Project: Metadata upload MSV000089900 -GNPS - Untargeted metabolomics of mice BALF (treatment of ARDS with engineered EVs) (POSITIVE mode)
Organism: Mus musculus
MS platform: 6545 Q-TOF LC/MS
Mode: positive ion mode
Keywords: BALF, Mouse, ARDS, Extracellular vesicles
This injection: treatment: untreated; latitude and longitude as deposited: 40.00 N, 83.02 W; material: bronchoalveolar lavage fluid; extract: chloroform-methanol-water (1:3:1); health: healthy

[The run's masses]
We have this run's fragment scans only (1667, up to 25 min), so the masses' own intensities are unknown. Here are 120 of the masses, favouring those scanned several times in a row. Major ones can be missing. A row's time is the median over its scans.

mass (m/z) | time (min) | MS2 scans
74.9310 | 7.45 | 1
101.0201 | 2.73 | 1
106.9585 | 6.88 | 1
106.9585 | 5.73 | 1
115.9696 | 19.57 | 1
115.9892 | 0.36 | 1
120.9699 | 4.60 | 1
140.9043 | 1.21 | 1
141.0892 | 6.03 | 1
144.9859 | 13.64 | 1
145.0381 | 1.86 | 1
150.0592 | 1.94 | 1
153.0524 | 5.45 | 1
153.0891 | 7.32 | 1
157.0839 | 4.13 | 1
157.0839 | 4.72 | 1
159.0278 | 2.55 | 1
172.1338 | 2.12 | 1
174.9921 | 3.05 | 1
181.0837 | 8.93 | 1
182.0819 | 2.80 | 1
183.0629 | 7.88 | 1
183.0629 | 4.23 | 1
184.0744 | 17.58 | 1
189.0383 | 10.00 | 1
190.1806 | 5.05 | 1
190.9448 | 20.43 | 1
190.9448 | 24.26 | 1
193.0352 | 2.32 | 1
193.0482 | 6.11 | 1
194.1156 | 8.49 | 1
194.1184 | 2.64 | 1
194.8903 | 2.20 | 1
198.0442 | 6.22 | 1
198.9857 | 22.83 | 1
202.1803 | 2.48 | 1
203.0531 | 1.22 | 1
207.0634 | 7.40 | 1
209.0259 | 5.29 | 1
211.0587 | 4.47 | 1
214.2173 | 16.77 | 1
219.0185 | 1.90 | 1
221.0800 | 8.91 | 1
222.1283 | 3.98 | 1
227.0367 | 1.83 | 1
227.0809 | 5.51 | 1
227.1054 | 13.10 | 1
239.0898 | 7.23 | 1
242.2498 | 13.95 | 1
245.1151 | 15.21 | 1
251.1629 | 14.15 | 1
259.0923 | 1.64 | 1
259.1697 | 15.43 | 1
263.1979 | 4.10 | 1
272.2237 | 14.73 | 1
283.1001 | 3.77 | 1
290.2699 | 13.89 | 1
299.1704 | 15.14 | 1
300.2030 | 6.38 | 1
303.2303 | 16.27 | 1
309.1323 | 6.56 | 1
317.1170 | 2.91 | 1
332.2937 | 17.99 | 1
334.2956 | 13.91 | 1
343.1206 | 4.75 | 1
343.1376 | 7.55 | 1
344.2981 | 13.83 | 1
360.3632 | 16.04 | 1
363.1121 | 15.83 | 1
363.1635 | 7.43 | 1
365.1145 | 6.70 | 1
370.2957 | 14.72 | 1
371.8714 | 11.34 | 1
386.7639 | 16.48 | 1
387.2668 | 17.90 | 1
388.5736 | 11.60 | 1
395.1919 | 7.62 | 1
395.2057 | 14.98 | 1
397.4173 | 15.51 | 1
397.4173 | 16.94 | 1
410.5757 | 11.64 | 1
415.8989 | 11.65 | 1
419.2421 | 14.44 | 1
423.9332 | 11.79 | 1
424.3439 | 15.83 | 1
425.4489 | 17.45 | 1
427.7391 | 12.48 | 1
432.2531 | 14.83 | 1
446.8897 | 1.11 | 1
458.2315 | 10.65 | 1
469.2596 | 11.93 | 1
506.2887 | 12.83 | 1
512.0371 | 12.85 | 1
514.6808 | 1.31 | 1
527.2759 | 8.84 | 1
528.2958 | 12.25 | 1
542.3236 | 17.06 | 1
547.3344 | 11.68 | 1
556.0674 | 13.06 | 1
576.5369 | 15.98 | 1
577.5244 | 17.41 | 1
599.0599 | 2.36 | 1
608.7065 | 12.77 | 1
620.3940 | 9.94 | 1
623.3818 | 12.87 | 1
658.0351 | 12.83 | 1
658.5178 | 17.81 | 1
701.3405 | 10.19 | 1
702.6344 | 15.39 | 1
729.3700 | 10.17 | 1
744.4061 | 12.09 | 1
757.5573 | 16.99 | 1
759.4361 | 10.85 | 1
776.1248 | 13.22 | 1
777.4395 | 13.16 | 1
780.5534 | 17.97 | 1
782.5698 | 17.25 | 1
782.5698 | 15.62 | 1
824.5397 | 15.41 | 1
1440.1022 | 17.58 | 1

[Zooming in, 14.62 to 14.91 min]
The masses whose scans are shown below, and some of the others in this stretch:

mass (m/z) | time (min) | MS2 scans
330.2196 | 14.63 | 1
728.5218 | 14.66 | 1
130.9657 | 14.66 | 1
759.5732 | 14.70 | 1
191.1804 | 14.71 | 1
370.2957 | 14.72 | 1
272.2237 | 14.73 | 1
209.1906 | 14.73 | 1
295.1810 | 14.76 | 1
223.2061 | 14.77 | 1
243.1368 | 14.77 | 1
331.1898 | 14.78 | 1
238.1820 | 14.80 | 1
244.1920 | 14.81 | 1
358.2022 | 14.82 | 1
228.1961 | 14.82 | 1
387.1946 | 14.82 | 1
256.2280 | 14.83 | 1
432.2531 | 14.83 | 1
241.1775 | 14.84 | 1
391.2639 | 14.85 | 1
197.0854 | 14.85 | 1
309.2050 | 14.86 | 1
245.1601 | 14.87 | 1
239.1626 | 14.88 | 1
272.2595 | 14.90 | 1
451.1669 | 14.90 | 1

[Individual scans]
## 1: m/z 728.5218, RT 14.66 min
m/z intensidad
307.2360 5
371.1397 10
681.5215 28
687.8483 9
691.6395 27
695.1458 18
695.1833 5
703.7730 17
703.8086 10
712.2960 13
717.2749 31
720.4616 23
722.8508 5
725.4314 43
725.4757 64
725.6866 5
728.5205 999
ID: Tentative composition C38H76NNaO8P+. This ion alone may not settle the call.

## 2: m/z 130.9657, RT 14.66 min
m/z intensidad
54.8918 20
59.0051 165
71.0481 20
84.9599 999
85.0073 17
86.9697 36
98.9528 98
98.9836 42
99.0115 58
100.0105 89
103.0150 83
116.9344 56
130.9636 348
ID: Likely inorganic or metal-containing ion. This scan alone may not settle the call.

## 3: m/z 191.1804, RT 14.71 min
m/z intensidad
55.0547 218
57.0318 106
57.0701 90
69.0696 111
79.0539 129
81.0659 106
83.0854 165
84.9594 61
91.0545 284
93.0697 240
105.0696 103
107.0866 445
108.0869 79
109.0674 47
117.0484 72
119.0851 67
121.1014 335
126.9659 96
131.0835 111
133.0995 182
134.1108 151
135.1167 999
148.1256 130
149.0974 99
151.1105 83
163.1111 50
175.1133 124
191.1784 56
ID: The ion is C14H23+.
Peak assignments:
  55.0547 C4H7+
  57.0701 C4H9+
  69.0696 C5H9+
  79.0539 C6H7+
  83.0854 C6H11+
  91.0545 C7H7+
  93.0697 C7H9+ (C7H14 lost)
  105.0696 C8H9+ (C6H14 lost)
  107.0866 C8H11+ (C6H12 lost)
  119.0851 C9H11+ (C5H12 lost)
  121.1014 C9H13+ (C5H10 lost)
  135.1167 C10H15+ (C4H8 lost)
  148.1256 C11H16+•
  191.1784 precursor

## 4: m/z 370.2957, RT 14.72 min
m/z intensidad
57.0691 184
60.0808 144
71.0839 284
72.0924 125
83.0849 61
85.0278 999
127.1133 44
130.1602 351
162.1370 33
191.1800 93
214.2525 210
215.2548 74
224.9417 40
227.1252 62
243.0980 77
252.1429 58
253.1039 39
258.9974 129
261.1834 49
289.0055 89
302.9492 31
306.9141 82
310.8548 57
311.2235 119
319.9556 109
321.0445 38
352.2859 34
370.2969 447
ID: [M+H]+ of CAR 14:1, C21H39NO4 (rule-based lipid annotation).
Peak assignments:
  57.0691 C4H9+
  60.0808 C3H10N+
  83.0849 C6H11+
  85.0278 C4H5O2+
  130.1602 C8H20N+
  191.1800 C14H23+
  214.2525 C14H32N+
  311.2235 C18H31O4+ (C3H9N lost)
  370.2969 precursor

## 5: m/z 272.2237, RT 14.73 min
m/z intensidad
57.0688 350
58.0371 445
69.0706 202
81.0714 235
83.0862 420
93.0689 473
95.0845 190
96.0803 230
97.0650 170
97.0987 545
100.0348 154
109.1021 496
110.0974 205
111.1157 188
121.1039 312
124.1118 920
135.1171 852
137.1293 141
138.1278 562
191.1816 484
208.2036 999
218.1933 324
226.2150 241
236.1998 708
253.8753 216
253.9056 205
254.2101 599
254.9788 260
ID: The ion is C15H30NO3+. This scan alone may not settle the call.

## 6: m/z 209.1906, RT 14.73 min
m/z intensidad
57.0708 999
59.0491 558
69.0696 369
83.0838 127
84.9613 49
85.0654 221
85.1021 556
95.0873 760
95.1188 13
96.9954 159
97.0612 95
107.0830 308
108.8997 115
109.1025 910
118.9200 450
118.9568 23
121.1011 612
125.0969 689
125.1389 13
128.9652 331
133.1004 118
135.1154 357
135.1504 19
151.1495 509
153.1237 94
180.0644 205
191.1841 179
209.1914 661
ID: The ion is C14H25O+.
Peak assignments:
  57.0708 C4H9+
  59.0491 C3H7O+
  69.0696 C5H9+
  85.0654 C5H9O+
  85.1021 C6H13+
  109.1025 C8H13+
  121.1011 C9H13+ (C5H12O lost)
  125.0969 C8H13O+ (C6H12 lost)
  151.1495 C11H19+ (C3H6O lost)
  209.1914 precursor

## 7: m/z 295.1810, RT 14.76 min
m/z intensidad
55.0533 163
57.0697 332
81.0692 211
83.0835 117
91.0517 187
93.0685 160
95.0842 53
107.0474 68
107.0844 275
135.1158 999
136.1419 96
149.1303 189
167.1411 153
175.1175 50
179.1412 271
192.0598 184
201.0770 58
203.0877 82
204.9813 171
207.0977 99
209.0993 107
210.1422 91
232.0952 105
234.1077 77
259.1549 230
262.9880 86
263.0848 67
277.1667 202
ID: C19H23N2O+; most likely C19H22N2O as [M+H]+. No structure assigned.

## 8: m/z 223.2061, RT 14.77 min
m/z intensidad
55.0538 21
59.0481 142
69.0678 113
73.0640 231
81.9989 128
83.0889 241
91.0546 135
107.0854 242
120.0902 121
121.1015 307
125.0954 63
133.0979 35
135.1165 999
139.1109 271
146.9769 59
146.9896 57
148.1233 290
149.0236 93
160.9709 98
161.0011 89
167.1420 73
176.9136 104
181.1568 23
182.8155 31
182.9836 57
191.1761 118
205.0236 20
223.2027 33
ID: C15H27O+; most likely C15H26O as [M+H]+. No structure assigned.
Peak assignments:
  73.0640 C4H9O+
  91.0546 C7H7+
  107.0854 C8H11+
  121.1015 C9H13+
  125.0954 C8H13O+ (C7H14 lost)
  135.1165 C10H15+ (C5H12O lost)

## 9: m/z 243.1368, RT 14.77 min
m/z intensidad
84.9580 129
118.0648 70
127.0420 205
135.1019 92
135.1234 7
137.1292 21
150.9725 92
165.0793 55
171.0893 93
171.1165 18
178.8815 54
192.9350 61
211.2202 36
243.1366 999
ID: The ion is C14H20NaO2+. This ion alone may not settle the call.

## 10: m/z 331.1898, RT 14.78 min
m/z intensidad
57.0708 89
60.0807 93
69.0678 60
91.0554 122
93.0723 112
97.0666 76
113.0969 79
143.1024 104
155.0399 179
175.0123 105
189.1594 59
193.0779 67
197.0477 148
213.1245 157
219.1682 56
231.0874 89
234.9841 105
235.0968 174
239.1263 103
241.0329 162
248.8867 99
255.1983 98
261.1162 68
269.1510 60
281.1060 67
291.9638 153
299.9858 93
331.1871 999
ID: Tentative composition C18H28NaO4+.

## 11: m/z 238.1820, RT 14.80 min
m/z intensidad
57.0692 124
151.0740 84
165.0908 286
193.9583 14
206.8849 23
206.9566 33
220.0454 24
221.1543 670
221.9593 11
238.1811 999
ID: Tentative composition C14H24NO2+.
Peak assignments:
  57.0692 C4H9+
  165.0908 C10H13O2+ (C4H11N lost)
  221.1543 C14H21O2+ (NH3 lost)
  238.1811 precursor

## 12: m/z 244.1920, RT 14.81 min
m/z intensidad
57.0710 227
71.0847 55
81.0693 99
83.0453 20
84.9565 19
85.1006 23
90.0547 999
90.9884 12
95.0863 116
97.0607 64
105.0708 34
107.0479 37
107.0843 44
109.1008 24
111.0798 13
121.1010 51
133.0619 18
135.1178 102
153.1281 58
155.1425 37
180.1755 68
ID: C13H26NO3+; most likely C13H25NO3 as [M+H]+. No structure assigned.
Peak assignments:
  57.0710 C4H9+
  81.0693 C6H9+
  90.0547 C3H8NO2+
  95.0863 C7H11+
  121.1010 C9H13+
  135.1178 C10H15+
  153.1281 C10H17O+ (C3H9NO2 lost)
  180.1755 C12H22N+ (CH2O2 + H2O lost)
Chance of each structure for C13H25NO3 [M+H]+:
  24% Ala-C10:0, CCCCCCCCCC(=O)NC(C)C(=O)O
  76% none of these

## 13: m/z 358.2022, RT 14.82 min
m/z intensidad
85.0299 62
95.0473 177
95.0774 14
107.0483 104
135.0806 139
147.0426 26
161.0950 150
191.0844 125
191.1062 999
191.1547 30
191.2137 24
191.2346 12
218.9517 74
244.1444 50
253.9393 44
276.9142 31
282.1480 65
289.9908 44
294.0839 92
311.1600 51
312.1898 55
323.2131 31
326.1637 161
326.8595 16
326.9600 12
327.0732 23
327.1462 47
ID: The ion is C21H28NO4+. Class: Benzene and substituted derivatives.
Peak assignments:
  135.0806 C9H11O+
  191.1062 C12H15O2+
  282.1480 C18H20NO2+ (C3H8O2 lost)

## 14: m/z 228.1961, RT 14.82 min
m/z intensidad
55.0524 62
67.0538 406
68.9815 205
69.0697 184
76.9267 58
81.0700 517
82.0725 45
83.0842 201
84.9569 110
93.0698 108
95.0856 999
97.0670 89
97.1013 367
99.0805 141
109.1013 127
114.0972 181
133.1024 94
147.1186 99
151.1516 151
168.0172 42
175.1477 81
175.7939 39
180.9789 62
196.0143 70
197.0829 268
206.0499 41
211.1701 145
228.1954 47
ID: The ion is C13H26NO2+.
Peak assignments:
  67.0538 C5H7+
  69.0697 C5H9+
  81.0700 C6H9+
  93.0698 C7H9+
  95.0856 C7H11+
  97.1013 C7H13+
  99.0805 C6H11O+
  109.1013 C8H13+
  133.1024 C10H13+
  175.1477 C13H19+ (2 H2O + NH3 lost)
  211.1701 C13H23O2+ (NH3 lost)
  228.1954 precursor

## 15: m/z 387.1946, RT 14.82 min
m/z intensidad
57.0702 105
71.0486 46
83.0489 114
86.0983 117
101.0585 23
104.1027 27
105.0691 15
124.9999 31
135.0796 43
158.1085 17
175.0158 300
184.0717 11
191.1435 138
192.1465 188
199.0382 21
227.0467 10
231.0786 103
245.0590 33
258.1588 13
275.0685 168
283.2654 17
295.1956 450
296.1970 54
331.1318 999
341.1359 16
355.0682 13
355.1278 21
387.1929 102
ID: Precursor loses C4H8 to 331.1318.

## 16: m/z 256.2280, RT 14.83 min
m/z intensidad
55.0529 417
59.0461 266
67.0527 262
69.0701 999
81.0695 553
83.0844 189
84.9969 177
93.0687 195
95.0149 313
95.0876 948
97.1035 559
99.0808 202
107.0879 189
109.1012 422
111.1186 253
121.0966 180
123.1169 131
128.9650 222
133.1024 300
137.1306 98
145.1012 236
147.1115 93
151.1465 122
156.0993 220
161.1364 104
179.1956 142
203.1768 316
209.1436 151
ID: The ion is C15H30NO2+. This scan alone may not settle the call. Much of the strong signal is not assigned to this ion.

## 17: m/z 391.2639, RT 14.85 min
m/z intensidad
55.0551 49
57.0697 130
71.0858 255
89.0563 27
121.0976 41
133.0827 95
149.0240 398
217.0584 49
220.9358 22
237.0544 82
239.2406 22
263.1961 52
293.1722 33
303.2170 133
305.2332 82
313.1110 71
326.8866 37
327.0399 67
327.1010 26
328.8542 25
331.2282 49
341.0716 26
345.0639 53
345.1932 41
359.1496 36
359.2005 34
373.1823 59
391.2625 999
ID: Not annotated.

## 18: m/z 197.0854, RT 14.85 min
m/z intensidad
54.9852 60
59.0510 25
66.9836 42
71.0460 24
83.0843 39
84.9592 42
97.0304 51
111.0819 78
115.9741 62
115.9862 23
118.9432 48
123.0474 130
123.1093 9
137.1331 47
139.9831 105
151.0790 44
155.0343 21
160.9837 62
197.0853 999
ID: Precursor loses CH2O2 to 151.0790.

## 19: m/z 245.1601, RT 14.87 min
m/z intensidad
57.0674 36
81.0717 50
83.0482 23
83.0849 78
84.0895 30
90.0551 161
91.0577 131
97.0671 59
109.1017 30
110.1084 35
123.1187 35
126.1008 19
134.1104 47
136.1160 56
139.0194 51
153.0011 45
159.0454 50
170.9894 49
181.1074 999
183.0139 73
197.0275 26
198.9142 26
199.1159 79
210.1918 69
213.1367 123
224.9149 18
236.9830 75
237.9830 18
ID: No confident match or formula.

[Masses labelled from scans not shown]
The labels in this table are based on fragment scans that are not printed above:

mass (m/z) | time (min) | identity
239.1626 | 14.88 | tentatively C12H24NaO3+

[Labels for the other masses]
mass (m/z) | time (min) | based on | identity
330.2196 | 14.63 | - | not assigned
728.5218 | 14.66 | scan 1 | tentatively C38H76NNaO8P+
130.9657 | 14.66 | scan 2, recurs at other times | probably an inorganic or metal-containing ion (perhaps background, or a peak's tail)
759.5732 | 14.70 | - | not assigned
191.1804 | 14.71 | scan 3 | C14H23+
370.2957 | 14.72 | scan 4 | CAR 14:1, C21H39NO4 [M+H]+
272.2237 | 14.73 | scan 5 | probably C15H30NO3+
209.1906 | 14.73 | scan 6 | C14H25O+
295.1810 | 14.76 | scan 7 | probably C19H22N2O [M+H]+
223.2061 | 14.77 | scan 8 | probably C15H26O [M+H]+
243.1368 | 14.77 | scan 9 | probably C14H20NaO2+
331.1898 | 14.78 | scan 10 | tentatively C18H28NaO4+
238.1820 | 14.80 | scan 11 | tentatively C14H24NO2+
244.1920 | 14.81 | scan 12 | probably C13H25NO3 [M+H]+
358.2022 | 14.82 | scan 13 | C21H28NO4+
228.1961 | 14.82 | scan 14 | C13H26NO2+
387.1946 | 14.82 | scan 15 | not assigned
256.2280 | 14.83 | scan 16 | probably C15H30NO2+ (the spectrum may be mixed)
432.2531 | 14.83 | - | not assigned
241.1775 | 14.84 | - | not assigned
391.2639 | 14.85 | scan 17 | not assigned
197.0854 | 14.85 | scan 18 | not assigned
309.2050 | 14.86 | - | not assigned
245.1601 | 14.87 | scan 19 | not assigned
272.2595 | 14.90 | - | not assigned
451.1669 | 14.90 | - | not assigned